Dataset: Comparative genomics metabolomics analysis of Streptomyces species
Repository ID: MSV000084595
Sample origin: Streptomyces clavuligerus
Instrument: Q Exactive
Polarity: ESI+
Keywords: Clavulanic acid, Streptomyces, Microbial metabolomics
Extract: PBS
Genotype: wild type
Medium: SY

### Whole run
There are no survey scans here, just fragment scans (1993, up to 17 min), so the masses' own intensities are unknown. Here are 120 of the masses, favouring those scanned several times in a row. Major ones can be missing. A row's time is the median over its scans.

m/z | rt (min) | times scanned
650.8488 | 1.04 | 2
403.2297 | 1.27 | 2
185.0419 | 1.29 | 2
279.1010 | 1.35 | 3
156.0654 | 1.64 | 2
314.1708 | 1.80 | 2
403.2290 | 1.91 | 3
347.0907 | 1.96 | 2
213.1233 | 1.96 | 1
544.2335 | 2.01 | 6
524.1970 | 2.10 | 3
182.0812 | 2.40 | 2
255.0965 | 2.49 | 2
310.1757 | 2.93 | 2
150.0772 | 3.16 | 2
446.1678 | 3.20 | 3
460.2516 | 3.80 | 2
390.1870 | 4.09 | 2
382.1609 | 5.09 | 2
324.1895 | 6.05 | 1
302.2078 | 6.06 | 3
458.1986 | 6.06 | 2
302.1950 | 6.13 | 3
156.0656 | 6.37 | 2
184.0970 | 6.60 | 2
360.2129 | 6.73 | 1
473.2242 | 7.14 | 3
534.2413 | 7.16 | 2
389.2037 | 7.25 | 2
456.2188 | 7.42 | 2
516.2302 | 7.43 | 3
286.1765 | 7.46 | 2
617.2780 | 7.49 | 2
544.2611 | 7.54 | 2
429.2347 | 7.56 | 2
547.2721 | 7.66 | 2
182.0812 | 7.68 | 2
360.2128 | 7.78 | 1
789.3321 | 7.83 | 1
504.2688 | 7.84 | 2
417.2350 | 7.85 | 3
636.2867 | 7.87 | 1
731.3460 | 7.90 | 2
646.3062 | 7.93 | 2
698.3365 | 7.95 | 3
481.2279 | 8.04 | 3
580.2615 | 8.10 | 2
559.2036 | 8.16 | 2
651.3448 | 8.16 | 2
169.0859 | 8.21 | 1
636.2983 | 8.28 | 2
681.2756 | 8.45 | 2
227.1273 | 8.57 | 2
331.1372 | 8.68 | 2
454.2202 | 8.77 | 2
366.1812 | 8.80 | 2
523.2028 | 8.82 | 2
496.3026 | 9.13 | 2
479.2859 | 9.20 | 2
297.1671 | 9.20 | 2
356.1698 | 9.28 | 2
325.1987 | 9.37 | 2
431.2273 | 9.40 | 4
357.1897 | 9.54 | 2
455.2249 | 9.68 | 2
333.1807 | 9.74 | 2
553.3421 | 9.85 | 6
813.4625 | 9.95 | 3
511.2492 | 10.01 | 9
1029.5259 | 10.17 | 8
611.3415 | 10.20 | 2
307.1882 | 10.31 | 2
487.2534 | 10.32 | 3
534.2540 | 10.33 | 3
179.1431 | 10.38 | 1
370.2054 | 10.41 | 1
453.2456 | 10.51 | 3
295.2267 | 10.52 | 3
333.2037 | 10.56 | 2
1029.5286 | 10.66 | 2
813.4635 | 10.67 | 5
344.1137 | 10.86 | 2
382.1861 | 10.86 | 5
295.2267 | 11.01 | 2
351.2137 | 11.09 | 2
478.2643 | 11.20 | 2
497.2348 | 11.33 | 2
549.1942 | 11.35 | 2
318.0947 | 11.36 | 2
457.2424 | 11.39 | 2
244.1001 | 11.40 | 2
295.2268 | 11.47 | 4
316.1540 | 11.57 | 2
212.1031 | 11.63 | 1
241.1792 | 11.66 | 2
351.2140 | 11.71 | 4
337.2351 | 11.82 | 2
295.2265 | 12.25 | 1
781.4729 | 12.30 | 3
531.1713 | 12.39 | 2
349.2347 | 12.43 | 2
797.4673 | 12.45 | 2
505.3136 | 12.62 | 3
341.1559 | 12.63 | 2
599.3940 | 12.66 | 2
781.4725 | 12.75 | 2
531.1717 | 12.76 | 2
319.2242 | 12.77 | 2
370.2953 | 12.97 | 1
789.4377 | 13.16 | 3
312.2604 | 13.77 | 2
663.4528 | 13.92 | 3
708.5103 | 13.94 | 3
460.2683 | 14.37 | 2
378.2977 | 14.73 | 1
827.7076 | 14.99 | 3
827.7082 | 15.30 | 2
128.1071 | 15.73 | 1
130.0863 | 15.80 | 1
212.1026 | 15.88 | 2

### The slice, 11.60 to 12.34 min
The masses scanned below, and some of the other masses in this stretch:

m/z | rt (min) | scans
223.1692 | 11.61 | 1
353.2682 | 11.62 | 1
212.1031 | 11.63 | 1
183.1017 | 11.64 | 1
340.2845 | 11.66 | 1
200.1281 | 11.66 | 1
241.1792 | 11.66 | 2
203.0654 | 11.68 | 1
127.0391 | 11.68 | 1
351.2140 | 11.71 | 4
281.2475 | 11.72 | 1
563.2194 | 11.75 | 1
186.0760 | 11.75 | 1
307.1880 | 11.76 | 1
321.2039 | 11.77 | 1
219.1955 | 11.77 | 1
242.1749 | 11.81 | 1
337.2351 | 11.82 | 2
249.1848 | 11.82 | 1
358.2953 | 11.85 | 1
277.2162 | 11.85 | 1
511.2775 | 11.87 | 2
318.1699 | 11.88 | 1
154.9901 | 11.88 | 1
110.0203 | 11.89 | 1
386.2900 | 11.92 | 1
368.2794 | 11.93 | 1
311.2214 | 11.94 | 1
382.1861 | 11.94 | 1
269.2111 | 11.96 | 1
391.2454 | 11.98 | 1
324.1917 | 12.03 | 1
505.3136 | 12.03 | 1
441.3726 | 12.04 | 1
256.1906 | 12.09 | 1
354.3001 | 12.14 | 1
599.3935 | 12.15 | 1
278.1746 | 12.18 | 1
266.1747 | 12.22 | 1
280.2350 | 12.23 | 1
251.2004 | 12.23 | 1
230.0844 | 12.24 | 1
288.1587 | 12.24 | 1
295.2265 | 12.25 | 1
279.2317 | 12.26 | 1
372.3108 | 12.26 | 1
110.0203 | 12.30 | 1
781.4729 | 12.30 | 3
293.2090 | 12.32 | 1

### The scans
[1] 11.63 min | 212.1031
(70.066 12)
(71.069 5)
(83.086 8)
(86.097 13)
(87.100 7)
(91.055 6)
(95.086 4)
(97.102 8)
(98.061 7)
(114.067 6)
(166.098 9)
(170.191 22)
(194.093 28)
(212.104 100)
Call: Ion formula probably C9H14N3O3+. (p = 0.81).
Assigned peaks:
  m/z 70.066 C4H8N+
  m/z 83.086 C6H11+
  m/z 86.097 C5H12N+
  m/z 91.055 C7H7+
  m/z 95.086 C7H11+
  m/z 97.102 C7H13+
  m/z 98.061 C5H8NO+
  m/z 114.067 C4H8N3O+ (C5H6O2 lost)
  m/z 166.098 C8H12N3O+ (CH2O2 lost)
  m/z 194.093 C9H12N3O2+ (H2O lost)
  m/z 212.104 precursor

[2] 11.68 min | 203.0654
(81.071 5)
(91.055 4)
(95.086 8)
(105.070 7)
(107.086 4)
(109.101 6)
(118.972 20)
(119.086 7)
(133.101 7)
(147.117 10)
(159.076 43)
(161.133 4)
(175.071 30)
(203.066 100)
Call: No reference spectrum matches. No confident formula. Mass differences fit CO to 175.071, CO2 to 159.076. Small ions: 91.055 C7H7+.

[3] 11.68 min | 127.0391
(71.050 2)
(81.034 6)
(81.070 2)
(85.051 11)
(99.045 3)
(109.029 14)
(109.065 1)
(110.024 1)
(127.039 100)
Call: Ion formula C6H7O3+; adduct and structure open. (p = 1.00). Class: Phenols.
Assigned peaks:
  m/z 71.050 C4H7O+ (C2O2 lost)
  m/z 81.034 C5H5O+ (CH2O2 lost)
  m/z 99.045 C5H7O2+ (CO lost)
  m/z 109.029 C6H5O2+ (H2O lost)
  m/z 127.039 precursor

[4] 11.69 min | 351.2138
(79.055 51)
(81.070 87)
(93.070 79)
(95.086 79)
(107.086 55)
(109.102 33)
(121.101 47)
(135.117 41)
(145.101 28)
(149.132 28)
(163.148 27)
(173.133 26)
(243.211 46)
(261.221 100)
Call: Ion formula probably C18H32NaO5+. The call may need more than this one scan. (p = 0.59).
Assigned peaks:
  m/z 79.055 C6H7+
  m/z 81.070 C6H9+
  m/z 93.070 C7H9+
  m/z 95.086 C7H11+
  m/z 107.086 C8H11+
  m/z 109.102 C8H13+
  m/z 121.101 C9H13+
  m/z 135.117 C10H15+
  m/z 145.101 C11H13+
  m/z 149.132 C11H17+
  m/z 163.148 C12H19+
  m/z 173.133 C13H17+

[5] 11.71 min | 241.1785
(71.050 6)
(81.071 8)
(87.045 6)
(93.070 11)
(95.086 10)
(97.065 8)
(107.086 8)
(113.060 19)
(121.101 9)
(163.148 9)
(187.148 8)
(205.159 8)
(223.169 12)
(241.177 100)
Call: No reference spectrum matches. No confident formula. Mass differences fit H2O to 223.169, 2 H2O to 205.159, 3 H2O to 187.148. Small ions: 163.148 C12H19+, 121.101 C9H13+, 113.060 C6H9O2+, 107.086 C8H11+, 97.065 C6H9O+, 95.086 C7H11+, 93.070 C7H9+, 87.045 C4H7O2+, 81.071 C6H9+, 71.050 C4H7O+.

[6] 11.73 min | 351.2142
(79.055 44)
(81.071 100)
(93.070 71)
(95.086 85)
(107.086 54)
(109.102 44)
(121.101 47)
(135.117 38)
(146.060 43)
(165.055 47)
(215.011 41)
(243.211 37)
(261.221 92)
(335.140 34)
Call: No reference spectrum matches. No confident formula. Small ions: 135.117 C10H15+, 121.101 C9H13+, 109.102 C8H13+, 107.086 C8H11+, 95.086 C7H11+, 93.070 C7H9+, 81.071 C6H9+.

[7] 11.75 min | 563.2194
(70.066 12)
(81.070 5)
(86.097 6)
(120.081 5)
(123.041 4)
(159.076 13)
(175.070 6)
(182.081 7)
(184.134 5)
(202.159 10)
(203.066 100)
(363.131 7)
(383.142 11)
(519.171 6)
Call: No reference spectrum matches. No confident formula. Small ions: 86.097 C5H12N+, 81.070 C6H9+.

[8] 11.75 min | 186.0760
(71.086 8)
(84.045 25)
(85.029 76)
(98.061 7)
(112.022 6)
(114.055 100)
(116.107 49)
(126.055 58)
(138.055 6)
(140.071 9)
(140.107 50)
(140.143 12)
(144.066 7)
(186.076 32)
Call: Ion formula C8H12NO4+; adduct and structure open. (p = 1.00).
Assigned peaks:
  m/z 71.086 C5H11+
  m/z 84.045 C4H6NO+
  m/z 85.029 C4H5O2+
  m/z 98.061 C5H8NO+ (C3H4O3 lost)
  m/z 114.055 C5H8NO2+ (C3H4O2 lost)
  m/z 126.055 C6H8NO2+ (C2H4O2 lost)
  m/z 138.055 C7H8NO2+ (CH4O2 lost)
  m/z 140.071 C7H10NO2+ (CH2O2 lost)
  m/z 144.066 C6H10NO3+ (C2H2O lost)
  m/z 186.076 precursor

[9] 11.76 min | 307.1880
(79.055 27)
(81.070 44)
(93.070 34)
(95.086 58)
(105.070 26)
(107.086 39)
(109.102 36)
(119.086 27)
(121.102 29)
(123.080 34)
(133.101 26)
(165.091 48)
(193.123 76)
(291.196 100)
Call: C16H28NaO4+; most likely C16H28O4 as [M+Na]+. No structure assigned. A better scan would help confirm this. (p = 0.74).
Assigned peaks:
  m/z 79.055 C6H7+
  m/z 81.070 C6H9+
  m/z 93.070 C7H9+
  m/z 95.086 C7H11+
  m/z 105.070 C8H9+
  m/z 107.086 C8H11+
  m/z 109.102 C8H13+
  m/z 119.086 C9H11+
  m/z 121.102 C9H13+
  m/z 123.080 C8H11O+
  m/z 133.101 C10H13+
  m/z 165.091 C10H13O2+
  m/z 193.123 C12H17O2+

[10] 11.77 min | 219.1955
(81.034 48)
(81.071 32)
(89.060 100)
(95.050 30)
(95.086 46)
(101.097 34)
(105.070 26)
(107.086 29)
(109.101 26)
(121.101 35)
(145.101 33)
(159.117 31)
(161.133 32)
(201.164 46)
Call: C12H27O3+; most likely C12H26O3 as [M+H]+. No structure assigned. (p = 0.90).
Assigned peaks:
  m/z 81.071 C6H9+
  m/z 95.086 C7H11+
  m/z 101.097 C6H13O+
  m/z 107.086 C8H11+
  m/z 109.101 C8H13+
  m/z 121.101 C9H13+

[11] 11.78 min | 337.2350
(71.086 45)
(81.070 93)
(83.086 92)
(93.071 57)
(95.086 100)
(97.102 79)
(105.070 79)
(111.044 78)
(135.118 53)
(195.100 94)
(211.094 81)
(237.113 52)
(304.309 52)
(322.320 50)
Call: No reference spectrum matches. No confident formula. Small ions: 135.118 C10H15+, 111.044 C6H7O2+, 105.070 C8H9+, 97.102 C7H13+, 95.086 C7H11+, 83.086 C6H11+, 81.070 C6H9+.

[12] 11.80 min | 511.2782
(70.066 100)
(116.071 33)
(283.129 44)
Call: Ion formula probably C29H39N2O6+. A better scan would help confirm this. (p = 0.62).
Assigned peaks:
  m/z 70.066 C4H8N+
  m/z 116.071 C5H10NO2+
  m/z 283.129 C13H19N2O5+

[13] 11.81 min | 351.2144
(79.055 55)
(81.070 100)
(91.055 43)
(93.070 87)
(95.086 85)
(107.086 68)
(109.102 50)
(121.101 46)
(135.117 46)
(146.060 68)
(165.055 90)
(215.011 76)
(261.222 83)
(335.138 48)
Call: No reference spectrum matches. No confident formula. Small ions: 135.117 C10H15+, 121.101 C9H13+, 109.102 C8H13+, 107.086 C8H11+, 95.086 C7H11+, 93.070 C7H9+, 91.055 C7H7+, 81.070 C6H9+, 79.055 C6H7+.

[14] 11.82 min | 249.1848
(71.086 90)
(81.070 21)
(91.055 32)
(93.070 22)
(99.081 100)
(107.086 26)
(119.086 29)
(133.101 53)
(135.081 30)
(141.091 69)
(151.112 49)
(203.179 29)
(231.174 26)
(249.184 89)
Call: A weak lead: FA 16:3;O, C16H26O3, [M+H-H2O]+. (p = 0.67).
Assigned peaks:
  m/z 71.086 C5H11+
  m/z 81.070 C6H9+
  m/z 91.055 C7H7+
  m/z 93.070 C7H9+
  m/z 99.081 C6H11O+
  m/z 107.086 C8H11+
  m/z 119.086 C9H11+
  m/z 133.101 C10H13+
  m/z 135.081 C9H11O+
  m/z 141.091 C8H13O2+
  m/z 151.112 C10H15O+ (C6H10O lost)
  m/z 203.179 C15H23+ (CH2O2 lost)
  m/z 231.174 C16H23O+ (H2O lost)
  m/z 249.184 precursor

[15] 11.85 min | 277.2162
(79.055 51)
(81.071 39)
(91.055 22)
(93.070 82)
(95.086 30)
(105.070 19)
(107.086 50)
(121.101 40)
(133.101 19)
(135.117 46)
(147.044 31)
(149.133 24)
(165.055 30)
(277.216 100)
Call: Ion formula C18H29O2+; adduct and structure open. (p = 1.00).
Assigned peaks:
  m/z 79.055 C6H7+
  m/z 81.071 C6H9+
  m/z 91.055 C7H7+
  m/z 93.070 C7H9+
  m/z 95.086 C7H11+
  m/z 105.070 C8H9+
  m/z 107.086 C8H11+
  m/z 121.101 C9H13+
  m/z 133.101 C10H13+
  m/z 135.117 C10H15+
  m/z 149.133 C11H17+
  m/z 277.216 precursor

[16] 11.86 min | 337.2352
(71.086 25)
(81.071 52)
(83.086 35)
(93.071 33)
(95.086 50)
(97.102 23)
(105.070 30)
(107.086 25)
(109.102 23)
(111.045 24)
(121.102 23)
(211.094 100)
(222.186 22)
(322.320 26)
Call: Ion formula probably C18H34NaO4+. The call may need more than this one scan. (p = 0.53).
Assigned peaks:
  m/z 71.086 C5H11+
  m/z 81.071 C6H9+
  m/z 83.086 C6H11+
  m/z 93.071 C7H9+
  m/z 95.086 C7H11+
  m/z 97.102 C7H13+
  m/z 105.070 C8H9+
  m/z 107.086 C8H11+
  m/z 109.102 C8H13+
  m/z 111.045 C6H7O2+
  m/z 121.102 C9H13+
  m/z 211.094 C9H16NaO4+

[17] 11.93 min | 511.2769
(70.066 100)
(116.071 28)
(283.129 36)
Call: C24H39N4O8+; most likely C24H38N4O8 as [M+H]+. No structure assigned. A better scan would help confirm this. (p = 0.86).
Assigned peaks:
  m/z 70.066 C4H8N+
  m/z 116.071 C5H10NO2+
  m/z 283.129 C13H19N2O5+

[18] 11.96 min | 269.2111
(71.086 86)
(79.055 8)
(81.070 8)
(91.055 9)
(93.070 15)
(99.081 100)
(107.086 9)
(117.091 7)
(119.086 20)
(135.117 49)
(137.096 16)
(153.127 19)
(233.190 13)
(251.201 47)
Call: Ion formula C16H29O3+; adduct and structure open. (p = 0.97).
Assigned peaks:
  m/z 71.086 C5H11+
  m/z 79.055 C6H7+
  m/z 81.070 C6H9+
  m/z 91.055 C7H7+
  m/z 93.070 C7H9+
  m/z 99.081 C6H11O+
  m/z 107.086 C8H11+
  m/z 117.091 C6H13O2+
  m/z 119.086 C9H11+
  m/z 135.117 C10H15+
  m/z 137.096 C9H13O+
  m/z 153.127 C10H17O+
  m/z 233.190 C16H25O+ (2 H2O lost)
  m/z 251.201 C16H27O2+ (H2O lost)

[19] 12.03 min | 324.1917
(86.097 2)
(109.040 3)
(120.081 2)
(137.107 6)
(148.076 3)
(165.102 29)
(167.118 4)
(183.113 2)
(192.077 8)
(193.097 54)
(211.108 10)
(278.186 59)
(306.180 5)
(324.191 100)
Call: C16H26N3O4+; most likely C16H25N3O4 as [M+H]+. No structure assigned. (p = 0.94). Class: Carboxylic acids and derivatives.
Assigned peaks:
  m/z 86.097 C5H12N+
  m/z 109.040 C5H5N2O+
  m/z 120.081 C8H10N+
  m/z 137.107 C8H13N2+
  m/z 148.076 C9H10NO+
  m/z 165.102 C9H13N2O+
  m/z 167.118 C9H15N2O+
  m/z 183.113 C9H15N2O2+
  m/z 192.077 C9H10N3O2+
  m/z 193.097 C10H13N2O2+
  m/z 211.108 C10H15N2O3+
  m/z 278.186 C15H24N3O2+ (CH2O2 lost)
  m/z 324.191 precursor

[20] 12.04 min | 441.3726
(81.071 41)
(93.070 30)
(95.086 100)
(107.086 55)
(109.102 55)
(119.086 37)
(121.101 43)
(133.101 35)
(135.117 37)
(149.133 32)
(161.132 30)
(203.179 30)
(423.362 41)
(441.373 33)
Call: Ion formula C30H49O2+; adduct and structure open. (p = 1.00). Class: Prenol lipids.
Assigned peaks:
  m/z 81.071 C6H9+
  m/z 93.070 C7H9+
  m/z 95.086 C7H11+
  m/z 107.086 C8H11+
  m/z 109.102 C8H13+
  m/z 119.086 C9H11+
  m/z 121.101 C9H13+
  m/z 133.101 C10H13+
  m/z 135.117 C10H15+
  m/z 149.133 C11H17+
  m/z 161.132 C12H17+
  m/z 203.179 C15H23+
  m/z 423.362 C30H47O+ (H2O lost)
  m/z 441.373 precursor

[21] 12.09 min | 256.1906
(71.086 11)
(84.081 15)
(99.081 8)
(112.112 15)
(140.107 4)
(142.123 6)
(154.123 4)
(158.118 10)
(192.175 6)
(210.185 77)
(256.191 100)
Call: C14H26NO3+; most likely C14H25NO3 as [M+H]+. No structure assigned. (p = 0.99). Class: Carboxylic acids and derivatives.
Assigned peaks:
  m/z 71.086 C5H11+
  m/z 84.081 C5H10N+
  m/z 99.081 C6H11O+
  m/z 112.112 C7H14N+
  m/z 140.107 C8H14NO+
  m/z 142.123 C8H16NO+
  m/z 154.123 C9H16NO+
  m/z 158.118 C8H16NO2+ (C6H10O lost)
  m/z 192.175 C13H22N+ (CH2O2 + H2O lost)
  m/z 210.185 C13H24NO+ (CH2O2 lost)
  m/z 256.191 precursor

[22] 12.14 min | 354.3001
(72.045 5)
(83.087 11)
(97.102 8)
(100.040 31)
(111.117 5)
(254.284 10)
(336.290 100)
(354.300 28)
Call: C21H40NO3+; most likely C21H39NO3 as [M+H]+. No structure assigned. (p = 0.80). Class: Fatty Acyls.
Assigned peaks:
  m/z 72.045 C3H6NO+
  m/z 97.102 C7H13+
  m/z 100.040 C4H6NO2+
  m/z 111.117 C8H15+
  m/z 254.284 C17H36N+
  m/z 336.290 C21H38NO2+ (H2O lost)
  m/z 354.300 precursor
Ranked candidates for C21H39NO3 [M+H]+:
  0.20 CCCCCCCCC=CCCCCCCCNC(=O)CCC(=O)O (in silico)
  0.80 other

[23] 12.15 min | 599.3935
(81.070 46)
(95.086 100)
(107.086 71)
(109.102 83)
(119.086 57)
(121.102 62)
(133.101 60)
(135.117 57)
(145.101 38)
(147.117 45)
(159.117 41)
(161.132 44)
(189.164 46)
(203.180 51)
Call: Ion formula C36H55O7+; adduct and structure open. (p = 1.00).
Assigned peaks:
  m/z 81.070 C6H9+
  m/z 95.086 C7H11+
  m/z 107.086 C8H11+
  m/z 109.102 C8H13+
  m/z 119.086 C9H11+
  m/z 121.102 C9H13+
  m/z 133.101 C10H13+
  m/z 135.117 C10H15+
  m/z 145.101 C11H13+
  m/z 147.117 C11H15+
  m/z 159.117 C12H15+
  m/z 161.132 C12H17+
  m/z 189.164 C14H21+
  m/z 203.180 C15H23+

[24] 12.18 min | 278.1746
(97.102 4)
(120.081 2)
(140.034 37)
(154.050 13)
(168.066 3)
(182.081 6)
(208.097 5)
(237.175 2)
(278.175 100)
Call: C16H24NO3+; most likely C16H23NO3 as [M+H]+. No structure assigned. (p = 0.87).
Assigned peaks:
  m/z 97.102 C7H13+
  m/z 120.081 C8H10N+
  m/z 140.034 C6H6NO3+
  m/z 154.050 C7H8NO3+
  m/z 168.066 C8H10NO3+
  m/z 182.081 C9H12NO3+ (C7H12 lost)
  m/z 208.097 C11H14NO3+ (C5H10 lost)
  m/z 278.175 precursor
Ranked candidates for C16H23NO3 [M+H]+:
  0.17 Cordypyridone B, C=CC1(C)CC(C)CC(C)C1c1c(O)ccn(O)c1=O
  0.16 CC1CC(C)C2c3c(ccn(O)c3=O)OC(C)C2(C)C1
  0.12 C=CCC1CC(C)CC(C)C1c1c(O)ccn(O)c1=O
  0.10 Hypocrellutin A, CC1CC(C)C2c3c(ccn(O)c3=O)OC(C)(C1)C2C
  0.45 other

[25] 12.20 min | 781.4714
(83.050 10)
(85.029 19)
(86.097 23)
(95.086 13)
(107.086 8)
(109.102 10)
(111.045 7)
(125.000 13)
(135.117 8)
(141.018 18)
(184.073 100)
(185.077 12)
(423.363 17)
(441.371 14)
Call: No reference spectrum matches. No confident formula. Small ions: 141.018 C6H5O4+, 135.117 C10H15+, 109.102 C8H13+, 95.086 C7H11+, 86.097 C5H12N+, 85.029 C4H5O2+, 83.050 C5H7O+.

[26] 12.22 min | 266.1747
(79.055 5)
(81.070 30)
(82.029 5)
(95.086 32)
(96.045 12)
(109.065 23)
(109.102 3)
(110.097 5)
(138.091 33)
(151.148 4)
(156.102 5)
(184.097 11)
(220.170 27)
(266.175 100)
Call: Ion formula C15H24NO3+; adduct and structure open. (p = 0.99).
Assigned peaks:
  m/z 79.055 C6H7+
  m/z 81.070 C6H9+
  m/z 82.029 C4H4NO+
  m/z 95.086 C7H11+
  m/z 96.045 C5H6NO+
  m/z 109.065 C7H9O+
  m/z 109.102 C8H13+
  m/z 110.097 C7H12N+
  m/z 138.091 C8H12NO+
  m/z 151.148 C11H19+
  m/z 156.102 C8H14NO2+
  m/z 184.097 C9H14NO3+ (C6H10 lost)
  m/z 220.170 C14H22NO+ (CH2O2 lost)
  m/z 266.175 precursor

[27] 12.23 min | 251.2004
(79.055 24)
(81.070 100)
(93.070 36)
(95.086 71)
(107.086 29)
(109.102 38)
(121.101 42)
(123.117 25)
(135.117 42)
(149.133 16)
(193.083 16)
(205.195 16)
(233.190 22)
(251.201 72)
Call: Ion formula C16H27O2+; adduct and structure open. (p = 1.00).
Assigned peaks:
  m/z 79.055 C6H7+
  m/z 81.070 C6H9+
  m/z 93.070 C7H9+
  m/z 95.086 C7H11+
  m/z 107.086 C8H11+
  m/z 109.102 C8H13+
  m/z 121.101 C9H13+
  m/z 123.117 C9H15+
  m/z 135.117 C10H15+
  m/z 149.133 C11H17+
  m/z 205.195 C15H25+ (CH2O2 lost)
  m/z 233.190 C16H25O+ (H2O lost)
  m/z 251.201 precursor

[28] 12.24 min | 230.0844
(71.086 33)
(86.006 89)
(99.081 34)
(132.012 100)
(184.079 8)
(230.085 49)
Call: Ion formula C10H16NO3S+; adduct and structure open. (p = 0.97). Class: Carboxylic acids and derivatives.
Assigned peaks:
  m/z 71.086 C5H11+
  m/z 86.006 C3H4NS+
  m/z 99.081 C6H11O+
  m/z 132.012 C4H6NO2S+ (C6H10O lost)
  m/z 184.079 C9H14NOS+ (CH2O2 lost)
  m/z 230.085 precursor

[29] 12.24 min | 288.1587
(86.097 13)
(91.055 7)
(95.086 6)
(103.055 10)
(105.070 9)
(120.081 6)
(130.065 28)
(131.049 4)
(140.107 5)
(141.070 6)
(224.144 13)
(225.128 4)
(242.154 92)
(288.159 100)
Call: C17H22NO3+; most likely C17H21NO3 as [M+H]+. No structure assigned. (p = 0.78).
Assigned peaks:
  m/z 86.097 C5H12N+
  m/z 91.055 C7H7+
  m/z 95.086 C7H11+
  m/z 103.055 C8H7+
  m/z 105.070 C8H9+
  m/z 120.081 C8H10N+
  m/z 130.065 C9H8N+
  m/z 131.049 C9H7O+
  m/z 140.107 C8H14NO+
  m/z 141.070 C11H9+
  m/z 224.144 C16H18N+ (CH2O2 + H2O lost)
  m/z 225.128 C16H17O+ (CH5NO2 lost)
  m/z 242.154 C16H20NO+ (CH2O2 lost)
  m/z 288.159 precursor

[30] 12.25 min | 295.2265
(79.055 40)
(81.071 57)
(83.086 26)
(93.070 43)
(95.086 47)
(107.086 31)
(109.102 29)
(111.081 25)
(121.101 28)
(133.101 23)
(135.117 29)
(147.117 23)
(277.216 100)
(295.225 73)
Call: Level 3: C18H30O3 | [M+H]+ | FA 18:3;O or isomer. (fatty acid).
Assigned peaks:
  m/z 79.055 C6H7+
  m/z 81.071 C6H9+
  m/z 83.086 C6H11+
  m/z 93.070 C7H9+
  m/z 95.086 C7H11+
  m/z 107.086 C8H11+
  m/z 109.102 C8H13+
  m/z 111.081 C7H11O+
  m/z 121.101 C9H13+
  m/z 133.101 C10H13+
  m/z 135.117 C10H15+
  m/z 147.117 C11H15+
  m/z 277.216 C18H29O2+ (H2O lost)
  m/z 295.225 precursor

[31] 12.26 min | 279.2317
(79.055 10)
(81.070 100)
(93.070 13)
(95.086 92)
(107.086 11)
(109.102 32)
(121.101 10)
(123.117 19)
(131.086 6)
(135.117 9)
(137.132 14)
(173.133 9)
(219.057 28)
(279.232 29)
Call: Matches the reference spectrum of FA 18:3: C18H30O2, ion [M+H]+. Class: fatty acid.
Assigned peaks:
  m/z 79.055 C6H7+
  m/z 81.070 C6H9+
  m/z 93.070 C7H9+
  m/z 95.086 C7H11+
  m/z 107.086 C8H11+
  m/z 109.102 C8H13+
  m/z 121.101 C9H13+
  m/z 123.117 C9H15+
  m/z 131.086 C10H11+
  m/z 135.117 C10H15+
  m/z 137.132 C10H17+
  m/z 279.232 precursor

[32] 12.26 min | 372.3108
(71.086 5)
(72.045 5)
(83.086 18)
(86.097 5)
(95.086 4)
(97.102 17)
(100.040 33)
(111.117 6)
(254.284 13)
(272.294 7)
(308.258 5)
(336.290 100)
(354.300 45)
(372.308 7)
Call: Ion formula C21H42NO4+; adduct and structure open. (p = 1.00). Class: Fatty Acyls.
Assigned peaks:
  m/z 71.086 C5H11+
  m/z 72.045 C3H6NO+
  m/z 83.086 C6H11+
  m/z 86.097 C5H12N+
  m/z 95.086 C7H11+
  m/z 97.102 C7H13+
  m/z 100.040 C4H6NO2+
  m/z 111.117 C8H15+
  m/z 254.284 C17H36N+
  m/z 272.294 C17H38NO+
  m/z 336.290 C21H38NO2+ (2 H2O lost)
  m/z 354.300 C21H40NO3+ (H2O lost)
  m/z 372.308 precursor

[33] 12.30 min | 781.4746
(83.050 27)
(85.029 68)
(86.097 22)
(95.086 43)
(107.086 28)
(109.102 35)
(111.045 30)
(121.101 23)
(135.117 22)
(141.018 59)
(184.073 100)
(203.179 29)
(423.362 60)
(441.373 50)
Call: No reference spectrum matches. No confident formula. Small ions: 141.018 C6H5O4+, 135.117 C10H15+, 121.101 C9H13+, 111.045 C6H7O2+, 109.102 C8H13+, 107.086 C8H11+, 95.086 C7H11+, 86.097 C5H12N+, 85.029 C4H5O2+, 83.050 C5H7O+.

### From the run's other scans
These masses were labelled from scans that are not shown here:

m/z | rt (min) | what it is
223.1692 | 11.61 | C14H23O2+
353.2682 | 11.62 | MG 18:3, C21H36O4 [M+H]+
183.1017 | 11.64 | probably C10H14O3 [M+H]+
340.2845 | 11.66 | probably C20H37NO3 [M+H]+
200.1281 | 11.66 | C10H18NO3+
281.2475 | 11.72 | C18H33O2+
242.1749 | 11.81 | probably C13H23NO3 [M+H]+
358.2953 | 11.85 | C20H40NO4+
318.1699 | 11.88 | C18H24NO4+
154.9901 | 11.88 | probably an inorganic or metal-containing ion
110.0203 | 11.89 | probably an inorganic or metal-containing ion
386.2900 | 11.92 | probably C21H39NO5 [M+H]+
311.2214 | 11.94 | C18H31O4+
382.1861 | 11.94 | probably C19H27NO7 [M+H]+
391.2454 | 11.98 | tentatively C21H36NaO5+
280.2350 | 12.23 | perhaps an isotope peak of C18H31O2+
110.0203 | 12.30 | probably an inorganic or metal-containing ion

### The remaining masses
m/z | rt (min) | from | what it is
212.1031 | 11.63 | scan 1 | tentatively C9H14N3O3+
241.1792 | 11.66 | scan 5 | unassigned
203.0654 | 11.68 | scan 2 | unassigned
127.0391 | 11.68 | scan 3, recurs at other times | C6H7O3+ (perhaps background, or a peak's tail)
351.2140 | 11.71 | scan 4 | tentatively C18H32NaO5+
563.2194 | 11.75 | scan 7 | unassigned
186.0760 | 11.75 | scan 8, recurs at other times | C8H12NO4+ (perhaps background, or a peak's tail)
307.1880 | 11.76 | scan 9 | probably C16H28O4 [M+Na]+
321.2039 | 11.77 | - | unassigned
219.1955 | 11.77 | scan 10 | probably C12H26O3 [M+H]+
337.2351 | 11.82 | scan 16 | tentatively C18H34NaO4+
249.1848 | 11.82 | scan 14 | tentatively FA 16:3;O, C16H26O3 [M+H-H2O]+
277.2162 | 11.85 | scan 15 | C18H29O2+
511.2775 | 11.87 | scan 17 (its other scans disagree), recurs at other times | probably C24H38N4O8 [M+H]+ (perhaps background, or a peak's tail)
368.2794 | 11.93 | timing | probably [M+H-H2O]+ of the molecule that gives 386.2900 (C21H39NO5)
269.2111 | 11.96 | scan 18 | C16H29O3+
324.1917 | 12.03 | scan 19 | probably C16H25N3O4 [M+H]+
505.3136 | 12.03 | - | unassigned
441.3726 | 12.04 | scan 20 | C30H49O2+
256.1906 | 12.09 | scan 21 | probably C14H25NO3 [M+H]+
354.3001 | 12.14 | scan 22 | probably C21H39NO3 [M+H]+
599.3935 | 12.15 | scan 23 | C36H55O7+
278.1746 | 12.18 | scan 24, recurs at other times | probably C16H23NO3 [M+H]+ (perhaps background, or a peak's tail)
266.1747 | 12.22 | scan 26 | C15H24NO3+
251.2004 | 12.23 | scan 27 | C16H27O2+
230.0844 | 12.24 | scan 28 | C10H16NO3S+
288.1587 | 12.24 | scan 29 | probably C17H21NO3 [M+H]+
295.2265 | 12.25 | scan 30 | tentatively FA 18:3;O or an isomer, C18H30O3 [M+H]+
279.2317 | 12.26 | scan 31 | putatively FA 18:3, C18H30O2 [M+H]+
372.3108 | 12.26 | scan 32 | C21H42NO4+
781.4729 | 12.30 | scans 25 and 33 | unassigned
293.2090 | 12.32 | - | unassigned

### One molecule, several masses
- At 11.92 min, 2 masses probably come from one molecule, C21H39NO5: 386.2900 [M+H]+ and 368.2794 [M+H-H2O]+.